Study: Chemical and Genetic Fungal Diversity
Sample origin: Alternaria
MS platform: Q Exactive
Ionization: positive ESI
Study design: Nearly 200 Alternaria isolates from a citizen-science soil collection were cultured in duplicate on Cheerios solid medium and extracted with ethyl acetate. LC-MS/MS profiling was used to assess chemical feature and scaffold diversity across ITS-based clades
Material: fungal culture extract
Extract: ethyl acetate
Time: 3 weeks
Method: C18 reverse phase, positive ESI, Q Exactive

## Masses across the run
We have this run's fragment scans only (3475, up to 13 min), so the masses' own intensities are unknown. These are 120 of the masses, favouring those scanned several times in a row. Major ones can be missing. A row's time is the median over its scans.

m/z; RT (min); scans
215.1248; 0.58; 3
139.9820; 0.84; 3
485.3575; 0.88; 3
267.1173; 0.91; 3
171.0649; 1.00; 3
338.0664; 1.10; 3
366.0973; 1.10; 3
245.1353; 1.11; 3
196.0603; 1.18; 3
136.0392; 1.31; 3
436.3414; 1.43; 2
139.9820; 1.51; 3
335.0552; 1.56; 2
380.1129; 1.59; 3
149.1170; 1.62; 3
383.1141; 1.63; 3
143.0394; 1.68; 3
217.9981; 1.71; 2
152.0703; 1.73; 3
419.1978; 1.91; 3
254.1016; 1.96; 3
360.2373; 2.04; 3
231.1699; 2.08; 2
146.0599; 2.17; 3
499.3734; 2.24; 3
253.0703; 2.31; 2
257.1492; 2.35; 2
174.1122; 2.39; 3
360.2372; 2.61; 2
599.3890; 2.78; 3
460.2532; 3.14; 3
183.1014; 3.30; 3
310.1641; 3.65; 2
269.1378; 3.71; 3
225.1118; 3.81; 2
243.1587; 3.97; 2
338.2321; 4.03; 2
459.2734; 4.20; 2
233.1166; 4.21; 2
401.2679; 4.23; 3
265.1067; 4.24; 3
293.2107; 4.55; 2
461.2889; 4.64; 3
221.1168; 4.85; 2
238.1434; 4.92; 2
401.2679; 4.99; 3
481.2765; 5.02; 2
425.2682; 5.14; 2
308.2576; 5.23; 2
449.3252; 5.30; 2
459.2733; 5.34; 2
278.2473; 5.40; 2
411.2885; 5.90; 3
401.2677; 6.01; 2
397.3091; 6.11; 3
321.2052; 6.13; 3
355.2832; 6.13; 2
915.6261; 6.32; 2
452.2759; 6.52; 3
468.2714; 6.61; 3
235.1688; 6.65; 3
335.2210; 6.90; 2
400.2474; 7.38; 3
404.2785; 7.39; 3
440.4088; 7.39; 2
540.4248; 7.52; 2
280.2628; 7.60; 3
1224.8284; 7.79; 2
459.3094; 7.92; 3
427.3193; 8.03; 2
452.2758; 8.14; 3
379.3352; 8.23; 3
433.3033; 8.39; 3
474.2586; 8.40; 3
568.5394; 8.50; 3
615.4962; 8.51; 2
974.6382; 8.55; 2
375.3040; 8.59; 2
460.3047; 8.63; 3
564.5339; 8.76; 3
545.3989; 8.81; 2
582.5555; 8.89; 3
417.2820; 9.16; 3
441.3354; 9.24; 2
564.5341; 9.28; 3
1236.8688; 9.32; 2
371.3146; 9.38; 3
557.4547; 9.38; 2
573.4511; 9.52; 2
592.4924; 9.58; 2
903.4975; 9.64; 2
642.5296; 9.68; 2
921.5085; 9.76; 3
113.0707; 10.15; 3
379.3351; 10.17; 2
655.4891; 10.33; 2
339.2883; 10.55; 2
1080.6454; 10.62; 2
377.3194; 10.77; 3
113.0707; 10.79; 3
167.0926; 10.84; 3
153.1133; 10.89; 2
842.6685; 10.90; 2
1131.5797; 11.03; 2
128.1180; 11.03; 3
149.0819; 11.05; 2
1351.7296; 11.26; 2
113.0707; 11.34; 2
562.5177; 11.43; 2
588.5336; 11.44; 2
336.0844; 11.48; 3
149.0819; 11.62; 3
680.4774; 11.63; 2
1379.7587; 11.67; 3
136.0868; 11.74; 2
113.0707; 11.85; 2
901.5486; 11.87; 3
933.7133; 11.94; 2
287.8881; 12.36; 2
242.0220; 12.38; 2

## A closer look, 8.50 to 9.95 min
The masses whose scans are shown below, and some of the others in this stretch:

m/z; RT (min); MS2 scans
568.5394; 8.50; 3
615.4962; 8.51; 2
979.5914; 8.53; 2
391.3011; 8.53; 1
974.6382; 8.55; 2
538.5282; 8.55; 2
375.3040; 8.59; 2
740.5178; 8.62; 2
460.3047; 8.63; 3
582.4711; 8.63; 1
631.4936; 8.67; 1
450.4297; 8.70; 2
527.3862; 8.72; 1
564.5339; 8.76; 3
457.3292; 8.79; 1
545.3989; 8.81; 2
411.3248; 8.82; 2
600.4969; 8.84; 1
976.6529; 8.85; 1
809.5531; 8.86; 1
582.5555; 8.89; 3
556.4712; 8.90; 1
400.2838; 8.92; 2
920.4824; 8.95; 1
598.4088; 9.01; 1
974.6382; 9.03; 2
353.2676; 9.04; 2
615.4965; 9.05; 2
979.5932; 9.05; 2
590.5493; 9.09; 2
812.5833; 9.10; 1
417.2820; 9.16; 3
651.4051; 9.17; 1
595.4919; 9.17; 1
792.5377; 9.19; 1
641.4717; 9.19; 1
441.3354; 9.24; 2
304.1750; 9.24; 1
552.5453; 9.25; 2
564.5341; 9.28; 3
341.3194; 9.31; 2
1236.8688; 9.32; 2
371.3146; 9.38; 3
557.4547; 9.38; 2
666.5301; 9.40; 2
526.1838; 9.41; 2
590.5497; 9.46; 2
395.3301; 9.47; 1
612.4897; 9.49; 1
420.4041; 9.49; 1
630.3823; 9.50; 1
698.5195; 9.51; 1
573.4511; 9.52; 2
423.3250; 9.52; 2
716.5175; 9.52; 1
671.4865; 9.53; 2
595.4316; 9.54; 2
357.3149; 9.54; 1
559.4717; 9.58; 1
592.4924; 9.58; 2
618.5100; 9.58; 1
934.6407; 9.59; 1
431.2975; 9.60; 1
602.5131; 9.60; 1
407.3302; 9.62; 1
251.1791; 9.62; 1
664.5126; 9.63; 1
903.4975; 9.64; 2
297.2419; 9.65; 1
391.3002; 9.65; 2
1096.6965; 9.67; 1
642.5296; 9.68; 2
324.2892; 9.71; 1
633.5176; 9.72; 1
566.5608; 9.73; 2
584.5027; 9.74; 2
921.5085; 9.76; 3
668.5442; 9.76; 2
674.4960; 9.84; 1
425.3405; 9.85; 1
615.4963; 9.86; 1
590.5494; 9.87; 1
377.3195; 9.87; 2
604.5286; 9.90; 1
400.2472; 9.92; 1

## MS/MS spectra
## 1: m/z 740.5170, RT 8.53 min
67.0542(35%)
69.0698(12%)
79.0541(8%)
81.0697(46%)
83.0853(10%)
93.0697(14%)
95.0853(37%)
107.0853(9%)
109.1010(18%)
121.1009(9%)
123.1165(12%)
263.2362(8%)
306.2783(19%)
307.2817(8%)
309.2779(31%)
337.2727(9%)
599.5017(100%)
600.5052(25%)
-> Likely formula C41H74NO8P ([M+H]+, ion C41H75NO8P+).
Peak assignments: m/z 599.5017 C39H67O4+ (C2H8NO4P lost); m/z 337.2727 C21H37O3+; m/z 309.2779 C20H37O2+; m/z 306.2783 C20H36NO+; m/z 263.2362 C18H31O+; m/z 123.1165 C9H15+; m/z 109.1010 C8H13+; m/z 107.0853 C8H11+; m/z 95.0853 C7H11+; m/z 93.0697 C7H9+; m/z 83.0853 C6H11+; m/z 81.0697 C6H9+; m/z 79.0541 C6H7+; m/z 69.0698 C5H9+; m/z 67.0542 C5H7+

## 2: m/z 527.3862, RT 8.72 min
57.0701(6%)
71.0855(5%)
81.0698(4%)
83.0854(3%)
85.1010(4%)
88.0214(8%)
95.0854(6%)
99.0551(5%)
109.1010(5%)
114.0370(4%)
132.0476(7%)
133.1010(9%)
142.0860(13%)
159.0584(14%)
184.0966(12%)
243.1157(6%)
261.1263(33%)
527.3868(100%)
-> Tentative composition C29H55N2O4S+.
Peak assignments: m/z 527.3868 C29H55N2O4S+ precursor; m/z 184.0966 C9H14NO3+; m/z 159.0584 C6H11N2OS+; m/z 142.0860 C7H12NO2+; m/z 133.1010 C10H13+; m/z 132.0476 C5H10NOS+; m/z 114.0370 C5H8NS+; m/z 109.1010 C8H13+; m/z 99.0551 C4H7N2O+; m/z 95.0854 C7H11+; m/z 88.0214 C3H6NS+; m/z 85.1010 C6H13+; m/z 83.0854 C6H11+; m/z 81.0698 C6H9+; m/z 71.0855 C5H11+; m/z 57.0701 C4H9+

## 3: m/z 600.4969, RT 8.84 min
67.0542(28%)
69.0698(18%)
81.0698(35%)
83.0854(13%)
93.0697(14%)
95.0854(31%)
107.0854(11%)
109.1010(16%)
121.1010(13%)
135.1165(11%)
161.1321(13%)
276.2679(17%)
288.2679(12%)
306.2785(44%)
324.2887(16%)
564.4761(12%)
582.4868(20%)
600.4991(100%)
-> Composition C38H66NO4+; not identified further.
Peak assignments: m/z 600.4991 C38H66NO4+ precursor; m/z 582.4868 C38H64NO3+ (H2O lost); m/z 564.4761 C38H62NO2+ (2 H2O lost); m/z 324.2887 C20H38NO2+; m/z 306.2785 C20H36NO+; m/z 288.2679 C20H34N+; m/z 276.2679 C19H34N+; m/z 161.1321 C12H17+; m/z 135.1165 C10H15+; m/z 109.1010 C8H13+; m/z 107.0854 C8H11+; m/z 95.0854 C7H11+; m/z 93.0697 C7H9+; m/z 83.0854 C6H11+; m/z 81.0698 C6H9+; m/z 69.0698 C5H9+; m/z 67.0542 C5H7+

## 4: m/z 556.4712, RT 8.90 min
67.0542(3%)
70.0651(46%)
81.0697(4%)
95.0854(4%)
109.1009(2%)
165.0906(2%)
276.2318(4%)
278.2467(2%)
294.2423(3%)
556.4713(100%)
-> Tentative composition C36H62NO3+.
Peak assignments: m/z 556.4713 C36H62NO3+ precursor; m/z 294.2423 C18H32NO2+; m/z 278.2467 C18H32NO+; m/z 276.2318 C18H30NO+; m/z 165.0906 C10H13O2+; m/z 109.1009 C8H13+; m/z 95.0854 C7H11+; m/z 81.0697 C6H9+; m/z 70.0651 C4H8N+; m/z 67.0542 C5H7+

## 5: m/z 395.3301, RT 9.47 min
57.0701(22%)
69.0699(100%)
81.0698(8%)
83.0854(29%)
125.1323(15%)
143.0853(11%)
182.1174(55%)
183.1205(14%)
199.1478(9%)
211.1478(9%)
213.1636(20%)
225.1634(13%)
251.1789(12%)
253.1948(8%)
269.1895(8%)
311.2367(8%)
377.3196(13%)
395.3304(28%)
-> Composition C28H43O+; not identified further.
Ranked candidates for C28H42O [M+H]+: CC(C)C(C)C=CC(C)C1CC=C2C3=C(CCC21C)C1(C)CCC(O)CC1=CC3: 0.31; not listed: 0.69
Peak assignments: m/z 395.3304 C28H43O+ precursor; m/z 377.3196 C28H41+ (H2O lost); m/z 311.2367 C22H31O+ (C6H12 lost); m/z 269.1895 C19H25O+ (C9H18 lost); m/z 253.1948 C19H25+ (C9H18O lost); m/z 251.1789 C19H23+ (C9H20O lost); m/z 225.1634 C17H21+ (C11H22O lost); m/z 213.1636 C16H21+ (C12H22O lost); m/z 211.1478 C16H19+ (C12H24O lost); m/z 199.1478 C15H19+ (C13H24O lost); m/z 143.0853 C11H11+; m/z 125.1323 C9H17+; m/z 83.0854 C6H11+; m/z 81.0698 C6H9+; m/z 69.0699 C5H9+; m/z 57.0701 C4H9+

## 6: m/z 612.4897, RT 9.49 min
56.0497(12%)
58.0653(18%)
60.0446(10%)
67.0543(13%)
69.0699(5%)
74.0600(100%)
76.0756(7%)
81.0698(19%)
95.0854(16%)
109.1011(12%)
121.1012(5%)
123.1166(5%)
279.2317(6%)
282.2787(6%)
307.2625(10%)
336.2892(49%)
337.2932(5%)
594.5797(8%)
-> Small ions: 123.1166 C9H15+, 109.1011 C8H13+, 95.0854 C7H11+, 81.0698 C6H9+, 76.0756 C3H10NO+, 74.0600 C3H8NO+, 69.0699 C5H9+, 67.0543 C5H7+, 60.0446 C2H6NO+, 58.0653 C3H8N+, 56.0497 C3H6N+. No confident formula. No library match.

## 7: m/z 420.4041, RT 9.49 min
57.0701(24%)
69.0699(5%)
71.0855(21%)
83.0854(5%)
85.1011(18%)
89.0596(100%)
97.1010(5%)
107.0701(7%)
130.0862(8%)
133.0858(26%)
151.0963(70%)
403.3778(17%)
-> Likely formula C24H50O4 ([M+NH4]+, ion C24H54NO4+).
Ranked candidates for C24H50O4 [M+NH4]+: 2-[2-(2-octadecoxyethoxy)ethoxy]ethanol, CCCCCCCCCCCCCCCCCCOCCOCCOCCO: 0.46; CC(C)CCCCCCCCCCCCCCCOCCOCCOCCO (in silico): 0.06; not listed: 0.48
Peak assignments: m/z 403.3778 C24H51O4+ (NH3 lost); m/z 151.0963 C6H15O4+; m/z 107.0701 C4H11O3+; m/z 97.1010 C7H13+; m/z 85.1011 C6H13+; m/z 83.0854 C6H11+; m/z 71.0855 C5H11+; m/z 69.0699 C5H9+; m/z 57.0701 C4H9+

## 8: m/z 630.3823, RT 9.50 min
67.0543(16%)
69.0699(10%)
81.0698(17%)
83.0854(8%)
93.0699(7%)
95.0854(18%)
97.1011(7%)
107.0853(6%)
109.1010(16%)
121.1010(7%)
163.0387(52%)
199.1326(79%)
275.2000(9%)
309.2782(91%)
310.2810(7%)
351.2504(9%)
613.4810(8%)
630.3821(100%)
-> Likely formula C31H53N5O7 ([M+Na]+, ion C31H53N5NaO7+). Another ion of the same compound would help confirm this.
Peak assignments: m/z 630.3821 C31H53N5NaO7+ precursor; m/z 309.2782 C20H37O2+; m/z 275.2000 C18H27O2+; m/z 199.1326 C11H19O3+; m/z 163.0387 C9H7O3+; m/z 109.1010 C8H13+; m/z 107.0853 C8H11+; m/z 97.1011 C7H13+; m/z 95.0854 C7H11+; m/z 93.0699 C7H9+; m/z 83.0854 C6H11+; m/z 81.0698 C6H9+; m/z 69.0699 C5H9+; m/z 67.0543 C5H7+

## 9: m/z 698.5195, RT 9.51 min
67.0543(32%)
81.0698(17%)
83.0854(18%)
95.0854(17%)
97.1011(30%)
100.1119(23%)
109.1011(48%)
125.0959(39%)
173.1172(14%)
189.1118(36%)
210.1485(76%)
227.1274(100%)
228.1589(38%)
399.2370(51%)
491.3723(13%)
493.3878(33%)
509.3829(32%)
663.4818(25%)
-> Composition C39H72NO9+; not identified further.
Peak assignments: m/z 663.4818 C39H67O8+ (H2O + NH3 lost); m/z 509.3829 C30H53O6+ (C9H19NO3 lost); m/z 493.3878 C30H53O5+; m/z 491.3723 C30H51O5+; m/z 399.2370 C21H35O7+; m/z 228.1589 C12H22NO3+; m/z 227.1274 C12H19O4+; m/z 210.1485 C12H20NO2+; m/z 189.1118 C9H17O4+; m/z 173.1172 C9H17O3+; m/z 125.0959 C8H13O+; m/z 109.1011 C8H13+; m/z 97.1011 C7H13+; m/z 95.0854 C7H11+; m/z 83.0854 C6H11+; m/z 81.0698 C6H9+; m/z 67.0543 C5H7+

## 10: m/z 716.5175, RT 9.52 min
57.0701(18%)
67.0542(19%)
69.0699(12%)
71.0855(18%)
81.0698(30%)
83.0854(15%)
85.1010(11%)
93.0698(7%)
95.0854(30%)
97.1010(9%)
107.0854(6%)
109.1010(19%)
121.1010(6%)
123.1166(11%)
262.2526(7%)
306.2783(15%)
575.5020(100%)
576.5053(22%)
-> [M+H]+ of PE 34:2, C39H74NO8P.
Peak assignments: m/z 575.5020 C37H67O4+ (C2H8NO4P lost); m/z 306.2783 C20H36NO+; m/z 262.2526 C18H32N+; m/z 123.1166 C9H15+; m/z 109.1010 C8H13+; m/z 107.0854 C8H11+; m/z 97.1010 C7H13+; m/z 95.0854 C7H11+; m/z 93.0698 C7H9+; m/z 85.1010 C6H13+; m/z 83.0854 C6H11+; m/z 81.0698 C6H9+; m/z 71.0855 C5H11+; m/z 69.0699 C5H9+; m/z 67.0542 C5H7+; m/z 57.0701 C4H9+

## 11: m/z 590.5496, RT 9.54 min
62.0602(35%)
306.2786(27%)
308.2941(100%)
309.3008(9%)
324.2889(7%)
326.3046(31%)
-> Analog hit: Cer 36:2;O2 | [M+H-H2O]+ | delta +44.0262 | +C2H4O. That gives C38H72NO3+. The scaffold is a hypothesis.
Peak assignments: m/z 326.3046 C20H40NO2+; m/z 308.2941 C20H38NO+

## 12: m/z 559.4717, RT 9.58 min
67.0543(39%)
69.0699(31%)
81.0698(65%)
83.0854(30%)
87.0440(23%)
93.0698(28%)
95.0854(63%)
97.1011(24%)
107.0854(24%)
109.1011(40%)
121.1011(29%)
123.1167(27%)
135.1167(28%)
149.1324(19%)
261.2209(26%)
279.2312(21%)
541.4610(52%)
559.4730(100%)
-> Losses from the precursor: H2O to 541.4610. Small ions: 149.1324 C11H17+, 135.1167 C10H15+, 123.1167 C9H15+, 109.1011 C8H13+, 107.0854 C8H11+, 97.1011 C7H13+, 95.0854 C7H11+, 93.0698 C7H9+, 87.0440 C4H7O2+, 83.0854 C6H11+, 81.0698 C6H9+, 69.0699 C5H9+, 67.0543 C5H7+. No confident formula. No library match.

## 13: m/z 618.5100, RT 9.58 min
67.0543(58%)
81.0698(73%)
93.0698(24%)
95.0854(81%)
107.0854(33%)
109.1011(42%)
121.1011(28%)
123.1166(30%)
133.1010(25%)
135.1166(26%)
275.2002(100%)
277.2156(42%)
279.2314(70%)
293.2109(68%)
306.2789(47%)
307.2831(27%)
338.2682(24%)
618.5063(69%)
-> Small ions: 135.1166 C10H15+, 133.1010 C10H13+, 123.1166 C9H15+, 109.1011 C8H13+, 107.0854 C8H11+, 95.0854 C7H11+, 93.0698 C7H9+, 81.0698 C6H9+, 67.0543 C5H7+. Tentative formulas, best first: C38H68NO5+ 0.40. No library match.

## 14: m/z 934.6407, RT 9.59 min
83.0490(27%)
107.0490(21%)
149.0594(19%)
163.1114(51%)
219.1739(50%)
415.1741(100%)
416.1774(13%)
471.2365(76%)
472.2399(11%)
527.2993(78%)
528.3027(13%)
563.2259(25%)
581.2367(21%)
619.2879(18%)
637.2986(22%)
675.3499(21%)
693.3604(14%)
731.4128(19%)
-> Likely CC(C)(C)c1cc(CCC(=O)OCC(CO)(COC(=O)CCc2cc(C(C)(C)C)c(O)c(C(C)(C)C)c2)COC(=O)CCc2cc(C(C)(C)C)c(O)c(C(C)(C)C)c2)cc(C(C)(C)C)c1O (C56H84O10, [M+NH4]+).
Ranked candidates for C56H84O10 [M+NH4]+: CC(C)(C)c1cc(CCC(=O)OCC(CO)(COC(=O)CCc2cc(C(C)(C)C)c(O)c(C(C)(C)C)c2)COC(=O)CCc2cc(C(C)(C)C)c(O)c(C(C)(C)C)c2)cc(C(C)(C)C)c1O: 0.75; not listed: 0.25
Peak assignments: m/z 693.3604 C40H53O10+; m/z 637.2986 C36H45O10+; m/z 581.2367 C32H37O10+; m/z 527.2993 C31H43O7+; m/z 471.2365 C27H35O7+; m/z 415.1741 C23H27O7+; m/z 219.1739 C15H23O+ from *Cc1cc(C(C)(C)C)c(O)c(C(C)(C)C)c1; m/z 163.1114 C11H15O+; m/z 149.0594 C9H9O2+; m/z 107.0490 C7H7O+ hydroxybenzyl; m/z 83.0490 C5H7O+

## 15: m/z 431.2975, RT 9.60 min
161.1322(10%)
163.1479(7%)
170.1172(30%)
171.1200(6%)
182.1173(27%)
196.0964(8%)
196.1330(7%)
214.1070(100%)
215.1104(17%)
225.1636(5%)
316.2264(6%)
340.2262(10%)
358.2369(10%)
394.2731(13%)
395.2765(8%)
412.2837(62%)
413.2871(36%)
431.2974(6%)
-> Tentatively CCC(C)c1c(O)c(C(=O)C2C3C(C)CC(C)CC3C=CC2C2(C)OC2C)c(O)n1C (C26H39NO4, [M+H]+). The selected precursor is its M+1 isotope peak.

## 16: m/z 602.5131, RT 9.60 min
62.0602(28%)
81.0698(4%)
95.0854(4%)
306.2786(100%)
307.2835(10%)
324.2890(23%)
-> Tentative composition C38H68NO4+.
Peak assignments: m/z 324.2890 C20H38NO2+; m/z 306.2786 C20H36NO+; m/z 95.0854 C7H11+; m/z 81.0698 C6H9+; m/z 62.0602 C2H8NO+

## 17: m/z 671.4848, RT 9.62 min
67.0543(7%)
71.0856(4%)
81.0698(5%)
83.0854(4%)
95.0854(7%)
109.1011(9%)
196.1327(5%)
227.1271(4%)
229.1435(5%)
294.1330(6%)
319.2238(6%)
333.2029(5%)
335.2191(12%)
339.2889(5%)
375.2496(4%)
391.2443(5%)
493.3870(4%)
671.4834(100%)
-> Small ions: 109.1011 C8H13+, 95.0854 C7H11+, 83.0854 C6H11+, 81.0698 C6H9+, 71.0856 C5H11+, 67.0543 C5H7+. No confident formula. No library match.

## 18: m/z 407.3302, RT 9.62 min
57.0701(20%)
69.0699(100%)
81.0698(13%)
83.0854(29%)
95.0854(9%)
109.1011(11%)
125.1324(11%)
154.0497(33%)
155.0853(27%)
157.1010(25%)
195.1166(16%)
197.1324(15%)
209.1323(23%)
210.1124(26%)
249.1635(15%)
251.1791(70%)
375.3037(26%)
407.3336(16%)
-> Tentative composition C29H43O+.
Ranked candidates for C29H46O3 [M+H-2H2O]+: COC1C=C2C(=CCC3(C)C2CCC3C(C)C=CC(C)C(C)C)C2(C)CCC(O)CC12O: 0.17; not listed: 0.83
Peak assignments: m/z 407.3336 C29H43O+ precursor; m/z 375.3037 C28H39+ (CH4O lost); m/z 251.1791 C19H23+ (C10H20O lost); m/z 249.1635 C19H21+ (C10H22O lost); m/z 209.1323 C16H17+ (C13H26O lost); m/z 197.1324 C15H17+; m/z 195.1166 C15H15+; m/z 157.1010 C12H13+; m/z 155.0853 C12H11+; m/z 125.1324 C9H17+; m/z 109.1011 C8H13+; m/z 95.0854 C7H11+; m/z 83.0854 C6H11+; m/z 81.0698 C6H9+; m/z 69.0699 C5H9+; m/z 57.0701 C4H9+

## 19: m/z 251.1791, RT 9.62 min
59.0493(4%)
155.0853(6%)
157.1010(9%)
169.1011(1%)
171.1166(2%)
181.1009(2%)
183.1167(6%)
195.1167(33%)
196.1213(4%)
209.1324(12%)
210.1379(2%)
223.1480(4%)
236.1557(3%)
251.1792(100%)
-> Composition C19H23+; not identified further.
Peak assignments: m/z 251.1792 C19H23+ precursor; m/z 223.1480 C17H19+ (C2H4 lost); m/z 209.1324 C16H17+ (C3H6 lost); m/z 195.1167 C15H15+ (C4H8 lost); m/z 183.1167 C14H15+ (C5H8 lost); m/z 181.1009 C14H13+ (C5H10 lost); m/z 171.1166 C13H15+ (C6H8 lost); m/z 169.1011 C13H13+ (C6H10 lost); m/z 157.1010 C12H13+ (C7H10 lost); m/z 155.0853 C12H11+ (C7H12 lost)

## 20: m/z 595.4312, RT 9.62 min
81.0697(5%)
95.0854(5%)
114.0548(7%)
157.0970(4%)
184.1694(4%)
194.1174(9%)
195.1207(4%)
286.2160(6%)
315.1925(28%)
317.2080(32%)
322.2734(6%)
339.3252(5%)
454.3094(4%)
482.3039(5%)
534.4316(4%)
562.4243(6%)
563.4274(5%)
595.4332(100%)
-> Likely formula C36H60O5 ([M+Na]+, ion C36H60NaO5+). This scan alone may not settle the call.
Peak assignments: m/z 595.4332 C36H60NaO5+ precursor; m/z 339.3252 C22H43O2+; m/z 317.2080 C18H30NaO3+; m/z 315.1925 C18H28NaO3+; m/z 95.0854 C7H11+; m/z 81.0697 C6H9+

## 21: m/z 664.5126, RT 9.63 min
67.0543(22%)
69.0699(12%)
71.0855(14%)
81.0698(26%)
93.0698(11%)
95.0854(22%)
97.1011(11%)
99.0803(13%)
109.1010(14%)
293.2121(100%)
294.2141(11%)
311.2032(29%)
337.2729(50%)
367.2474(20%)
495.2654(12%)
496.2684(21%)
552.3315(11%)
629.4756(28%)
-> Likely formula C39H66O7 ([M+NH4]+, ion C39H70NO7+). This scan alone may not settle the call.
Peak assignments: m/z 629.4756 C39H65O6+ (H2O + NH3 lost); m/z 367.2474 C21H35O5+; m/z 337.2729 C21H37O3+; m/z 109.1010 C8H13+; m/z 99.0803 C6H11O+; m/z 97.1011 C7H13+; m/z 95.0854 C7H11+; m/z 93.0698 C7H9+; m/z 81.0698 C6H9+; m/z 71.0855 C5H11+; m/z 69.0699 C5H9+; m/z 67.0543 C5H7+

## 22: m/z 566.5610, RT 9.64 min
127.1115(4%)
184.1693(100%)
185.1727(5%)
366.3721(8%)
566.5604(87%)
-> Likely formula C35H71N3O2 ([M+H]+, ion C35H72N3O2+).
Ranked candidates for C35H71N3O2 [M+H]+: CCCCCCCCCCCCCCCCCCCC(=O)NCCCCNCCCNC(=O)CCCCCCC (in silico): 0.14; not listed: 0.86
Peak assignments: m/z 566.5604 C35H72N3O2+ precursor; m/z 366.3721 C24H48NO+; m/z 184.1693 C11H22NO+; m/z 127.1115 C8H15O+

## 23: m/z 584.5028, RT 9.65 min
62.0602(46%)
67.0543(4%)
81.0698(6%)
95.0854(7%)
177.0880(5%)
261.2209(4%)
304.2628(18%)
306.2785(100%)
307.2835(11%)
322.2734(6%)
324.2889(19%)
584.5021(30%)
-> Likely formula C38H65NO3 ([M+H]+, ion C38H66NO3+).
Ranked candidates for C38H65NO3 [M+H]+: CCC=CCC=CCC=CCCCCCCCC(=O)OCCNC(=O)CCCCCCCC=CCC=CCCCCC (in silico): 0.10; CCC=CCC=CCC=CCCCCCCCC(=O)N(CCO)C(=O)CCCCCCCC=CCC=CCCCCC (in silico): 0.05; not listed: 0.85
Peak assignments: m/z 584.5021 C38H66NO3+ precursor; m/z 324.2889 C20H38NO2+; m/z 322.2734 C20H36NO2+; m/z 306.2785 C20H36NO+; m/z 304.2628 C20H34NO+; m/z 261.2209 C18H29O+; m/z 95.0854 C7H11+; m/z 81.0698 C6H9+; m/z 67.0543 C5H7+; m/z 62.0602 C2H8NO+

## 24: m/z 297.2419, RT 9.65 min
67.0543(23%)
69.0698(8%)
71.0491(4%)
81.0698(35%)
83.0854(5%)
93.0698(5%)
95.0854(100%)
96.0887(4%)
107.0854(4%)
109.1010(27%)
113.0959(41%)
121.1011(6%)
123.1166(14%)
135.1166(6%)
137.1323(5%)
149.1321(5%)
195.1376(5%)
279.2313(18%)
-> Composition C18H33O3+; not identified further.
Peak assignments: m/z 279.2313 C18H31O2+ (H2O lost); m/z 195.1376 C12H19O2+ (C6H14O lost); m/z 149.1321 C11H17+ (C7H16O3 lost); m/z 137.1323 C10H17+ (C8H16O3 lost); m/z 135.1166 C10H15+ (C8H18O3 lost); m/z 123.1166 C9H15+ (C9H18O3 lost); m/z 113.0959 C7H13O+ (C11H20O2 lost); m/z 109.1010 C8H13+ (C10H20O3 lost); m/z 107.0854 C8H11+ (C10H22O3 lost); m/z 95.0854 C7H11+; m/z 93.0698 C7H9+; m/z 83.0854 C6H11+; m/z 81.0698 C6H9+; m/z 71.0491 C4H7O+; m/z 69.0698 C5H9+; m/z 67.0543 C5H7+

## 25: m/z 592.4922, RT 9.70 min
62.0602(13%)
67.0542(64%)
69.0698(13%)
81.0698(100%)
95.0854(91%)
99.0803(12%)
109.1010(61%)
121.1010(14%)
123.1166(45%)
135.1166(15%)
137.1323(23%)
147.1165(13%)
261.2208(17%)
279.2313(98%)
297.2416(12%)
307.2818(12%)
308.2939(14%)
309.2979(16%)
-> Composition C36H66NO5+; not identified further.
Peak assignments: m/z 308.2939 C20H38NO+; m/z 297.2416 C18H33O3+; m/z 279.2313 C18H31O2+; m/z 261.2208 C18H29O+; m/z 147.1165 C11H15+; m/z 137.1323 C10H17+; m/z 135.1166 C10H15+; m/z 123.1166 C9H15+; m/z 109.1010 C8H13+; m/z 99.0803 C6H11O+; m/z 95.0854 C7H11+; m/z 81.0698 C6H9+; m/z 69.0698 C5H9+; m/z 67.0542 C5H7+

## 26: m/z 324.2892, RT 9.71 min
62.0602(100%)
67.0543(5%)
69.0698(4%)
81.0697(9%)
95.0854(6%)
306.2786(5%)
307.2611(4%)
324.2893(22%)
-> Composition C20H38NO2+; not identified further.
Peak assignments: m/z 324.2893 C20H38NO2+ precursor; m/z 306.2786 C20H36NO+ (H2O lost); m/z 95.0854 C7H11+; m/z 81.0697 C6H9+; m/z 69.0698 C5H9+; m/z 67.0543 C5H7+; m/z 62.0602 C2H8NO+

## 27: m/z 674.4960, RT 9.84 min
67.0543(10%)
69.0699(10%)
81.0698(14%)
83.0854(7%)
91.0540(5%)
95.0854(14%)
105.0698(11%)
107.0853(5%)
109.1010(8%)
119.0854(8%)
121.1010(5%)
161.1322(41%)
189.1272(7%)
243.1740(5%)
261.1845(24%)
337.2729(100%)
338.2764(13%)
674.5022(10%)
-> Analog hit: DG 36:7 | [M+NH4]+ | delta +46.0055 | +CH2O2. That gives C40H64O7 ([M+NH4]+). Treat the relationship as a lead only.
Peak assignments: m/z 674.5022 C40H68NO7+ precursor; m/z 337.2729 C21H37O3+; m/z 261.1845 C17H25O2+; m/z 161.1322 C12H17+; m/z 119.0854 C9H11+; m/z 109.1010 C8H13+; m/z 107.0853 C8H11+; m/z 105.0698 C8H9+; m/z 95.0854 C7H11+; m/z 91.0540 C7H7+; m/z 83.0854 C6H11+; m/z 81.0698 C6H9+; m/z 69.0699 C5H9+; m/z 67.0543 C5H7+

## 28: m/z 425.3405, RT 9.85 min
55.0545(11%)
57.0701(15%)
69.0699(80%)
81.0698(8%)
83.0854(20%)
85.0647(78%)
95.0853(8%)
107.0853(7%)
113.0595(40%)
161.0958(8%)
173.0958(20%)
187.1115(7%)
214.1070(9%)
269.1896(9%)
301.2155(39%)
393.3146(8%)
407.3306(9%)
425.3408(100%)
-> Likely formula C29H44O2 ([M+H]+, ion C29H45O2+).
Peak assignments: m/z 425.3408 C29H45O2+ precursor; m/z 407.3306 C29H43O+ (H2O lost); m/z 393.3146 C28H41O+ (CH4O lost); m/z 301.2155 C20H29O2+ (C9H16 lost); m/z 269.1896 C19H25O+ (C10H20O lost); m/z 187.1115 C13H15O+; m/z 173.0958 C12H13O+; m/z 161.0958 C11H13O+; m/z 113.0595 C6H9O2+; m/z 107.0853 C8H11+; m/z 95.0853 C7H11+; m/z 85.0647 C5H9O+; m/z 83.0854 C6H11+; m/z 81.0698 C6H9+; m/z 69.0699 C5H9+; m/z 57.0701 C4H9+; m/z 55.0545 C4H7+

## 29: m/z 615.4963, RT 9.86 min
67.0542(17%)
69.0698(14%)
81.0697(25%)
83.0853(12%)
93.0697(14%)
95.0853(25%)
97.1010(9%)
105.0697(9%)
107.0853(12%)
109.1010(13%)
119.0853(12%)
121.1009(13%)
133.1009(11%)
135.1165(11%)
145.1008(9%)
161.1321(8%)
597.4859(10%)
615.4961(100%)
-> Composition C39H67O5+; not identified further.
Peak assignments: m/z 615.4961 C39H67O5+ precursor; m/z 597.4859 C39H65O4+ (H2O lost); m/z 161.1321 C12H17+; m/z 145.1008 C11H13+; m/z 135.1165 C10H15+; m/z 133.1009 C10H13+; m/z 119.0853 C9H11+; m/z 109.1010 C8H13+; m/z 107.0853 C8H11+; m/z 105.0697 C8H9+; m/z 97.1010 C7H13+; m/z 95.0853 C7H11+; m/z 93.0697 C7H9+; m/z 83.0853 C6H11+; m/z 81.0697 C6H9+; m/z 69.0698 C5H9+; m/z 67.0542 C5H7+

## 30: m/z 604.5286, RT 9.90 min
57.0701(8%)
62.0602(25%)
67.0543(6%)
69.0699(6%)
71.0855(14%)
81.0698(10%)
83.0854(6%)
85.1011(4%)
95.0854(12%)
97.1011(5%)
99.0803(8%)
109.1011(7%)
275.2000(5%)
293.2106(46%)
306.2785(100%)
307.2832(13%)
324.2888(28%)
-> Tentative composition C38H70NO4+. Another ion of the same compound would help confirm this.
Peak assignments: m/z 324.2888 C20H38NO2+; m/z 306.2785 C20H36NO+; m/z 293.2106 C18H29O3+; m/z 275.2000 C18H27O2+; m/z 109.1011 C8H13+; m/z 99.0803 C6H11O+; m/z 97.1011 C7H13+; m/z 95.0854 C7H11+; m/z 85.1011 C6H13+; m/z 83.0854 C6H11+; m/z 81.0698 C6H9+; m/z 71.0855 C5H11+; m/z 69.0699 C5H9+; m/z 67.0543 C5H7+; m/z 62.0602 C2H8NO+; m/z 57.0701 C4H9+

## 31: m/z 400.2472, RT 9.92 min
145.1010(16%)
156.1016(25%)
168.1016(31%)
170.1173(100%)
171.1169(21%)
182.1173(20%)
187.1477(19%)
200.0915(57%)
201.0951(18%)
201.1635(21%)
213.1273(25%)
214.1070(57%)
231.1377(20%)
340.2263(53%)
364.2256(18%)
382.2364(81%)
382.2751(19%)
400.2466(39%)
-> Composition C24H34NO4+; not identified further.
Peak assignments: m/z 400.2466 C24H34NO4+ precursor; m/z 382.2364 C24H32NO3+ (H2O lost); m/z 364.2256 C24H30NO2+ (2 H2O lost); m/z 340.2263 C22H30NO2+ (C2H4O2 lost); m/z 231.1377 C15H19O2+ (C9H15NO2 lost); m/z 214.1070 C10H16NO4+ (C14H18 lost); m/z 213.1273 C15H17O+ (C9H17NO3 lost); m/z 201.1635 C15H21+ (C9H13NO4 lost); m/z 200.0915 C9H14NO4+; m/z 187.1477 C14H19+; m/z 182.1173 C10H16NO2+; m/z 171.1169 C13H15+; m/z 170.1173 C9H16NO2+; m/z 168.1016 C9H14NO2+; m/z 156.1016 C8H14NO2+; m/z 145.1010 C11H13+

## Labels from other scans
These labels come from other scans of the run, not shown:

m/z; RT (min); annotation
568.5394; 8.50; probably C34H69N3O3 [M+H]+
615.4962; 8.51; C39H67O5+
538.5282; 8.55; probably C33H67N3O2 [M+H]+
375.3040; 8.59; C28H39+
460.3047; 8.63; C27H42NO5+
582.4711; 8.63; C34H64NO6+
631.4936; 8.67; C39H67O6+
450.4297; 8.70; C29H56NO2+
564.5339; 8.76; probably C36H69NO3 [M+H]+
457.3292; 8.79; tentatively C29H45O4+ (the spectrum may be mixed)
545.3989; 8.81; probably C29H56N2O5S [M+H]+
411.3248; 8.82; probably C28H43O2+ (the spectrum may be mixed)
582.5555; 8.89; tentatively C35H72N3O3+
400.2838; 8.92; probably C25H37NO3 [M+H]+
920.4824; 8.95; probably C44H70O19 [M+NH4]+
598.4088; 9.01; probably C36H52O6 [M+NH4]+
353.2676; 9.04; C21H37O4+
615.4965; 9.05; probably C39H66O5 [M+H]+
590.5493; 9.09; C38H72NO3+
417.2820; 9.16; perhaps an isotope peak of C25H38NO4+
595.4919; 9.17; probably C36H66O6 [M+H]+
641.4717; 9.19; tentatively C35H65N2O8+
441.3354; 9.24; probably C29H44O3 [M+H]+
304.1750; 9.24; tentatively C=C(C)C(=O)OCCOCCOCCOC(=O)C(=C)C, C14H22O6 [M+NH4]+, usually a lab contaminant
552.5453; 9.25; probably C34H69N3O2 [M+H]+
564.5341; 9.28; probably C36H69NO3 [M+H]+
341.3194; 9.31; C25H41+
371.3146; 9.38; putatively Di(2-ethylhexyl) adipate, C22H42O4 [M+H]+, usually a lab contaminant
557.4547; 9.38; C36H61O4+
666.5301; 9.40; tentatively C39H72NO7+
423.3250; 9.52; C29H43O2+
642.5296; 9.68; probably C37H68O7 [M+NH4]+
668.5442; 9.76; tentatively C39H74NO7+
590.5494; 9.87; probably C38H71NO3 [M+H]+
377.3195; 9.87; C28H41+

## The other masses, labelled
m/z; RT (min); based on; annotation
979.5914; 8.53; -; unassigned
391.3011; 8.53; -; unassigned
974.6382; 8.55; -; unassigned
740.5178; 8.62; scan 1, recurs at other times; probably C41H74NO8P [M+H]+ (perhaps background, or a peak's tail)
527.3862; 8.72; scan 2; tentatively C29H55N2O4S+
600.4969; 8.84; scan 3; C38H66NO4+
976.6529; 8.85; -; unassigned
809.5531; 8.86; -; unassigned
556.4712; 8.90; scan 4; tentatively C36H62NO3+
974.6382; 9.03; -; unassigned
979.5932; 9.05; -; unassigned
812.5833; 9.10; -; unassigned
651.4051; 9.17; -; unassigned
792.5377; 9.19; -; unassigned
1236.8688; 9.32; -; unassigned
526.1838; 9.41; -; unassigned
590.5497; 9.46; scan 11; C38H72NO3+
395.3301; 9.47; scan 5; C28H43O+
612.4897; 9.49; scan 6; unassigned
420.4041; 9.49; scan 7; probably C24H50O4 [M+NH4]+
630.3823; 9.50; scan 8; probably C31H53N5O7 [M+Na]+
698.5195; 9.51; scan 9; C39H72NO9+
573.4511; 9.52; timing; probably [M+H]+ of the molecule that gives 595.4316 (C36H60O5)
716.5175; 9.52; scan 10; PE 34:2, C39H74NO8P [M+H]+
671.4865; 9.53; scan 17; unassigned
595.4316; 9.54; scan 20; probably C36H60O5 [M+Na]+
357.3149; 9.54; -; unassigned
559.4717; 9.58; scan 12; unassigned
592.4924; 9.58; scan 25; C36H66NO5+
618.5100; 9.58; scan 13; unassigned
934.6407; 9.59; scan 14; likely CC(C)(C)c1cc(CCC(=O)OCC(CO)(COC(=O)CCc2cc(C(C)(C)C)c(O)c(C(C)(C)C)c2)COC(=O)CCc2cc(C(C)(C)C)c(O)c(C(C)(C)C)c2)cc(C(C)(C)C)c1O, C56H84O10 [M+NH4]+, usually a lab contaminant
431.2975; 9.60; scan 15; perhaps an isotope peak of C26H40NO4+
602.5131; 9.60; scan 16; tentatively C38H68NO4+
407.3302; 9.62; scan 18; tentatively C29H43O+
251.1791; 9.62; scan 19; C19H23+
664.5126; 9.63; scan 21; probably C39H66O7 [M+NH4]+
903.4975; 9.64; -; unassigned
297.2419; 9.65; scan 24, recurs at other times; C18H33O3+ (perhaps background, or a peak's tail)
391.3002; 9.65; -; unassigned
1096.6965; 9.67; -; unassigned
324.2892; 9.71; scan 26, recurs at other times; C20H38NO2+ (perhaps background, or a peak's tail)
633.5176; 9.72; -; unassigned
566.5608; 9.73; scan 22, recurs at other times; probably C35H71N3O2 [M+H]+ (perhaps background, or a peak's tail)
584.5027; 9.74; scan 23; probably C38H65NO3 [M+H]+
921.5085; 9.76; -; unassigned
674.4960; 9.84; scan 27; probably C40H64O7 [M+NH4]+
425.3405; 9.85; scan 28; probably C29H44O2 [M+H]+
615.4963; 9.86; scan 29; C39H67O5+
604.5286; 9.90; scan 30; tentatively C38H70NO4+
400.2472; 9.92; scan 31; C24H34NO4+

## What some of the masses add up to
- At 9.54 min, 2 masses probably come from one molecule, C36H60O5: 595.4316 [M+Na]+ and 573.4511 [M+H]+.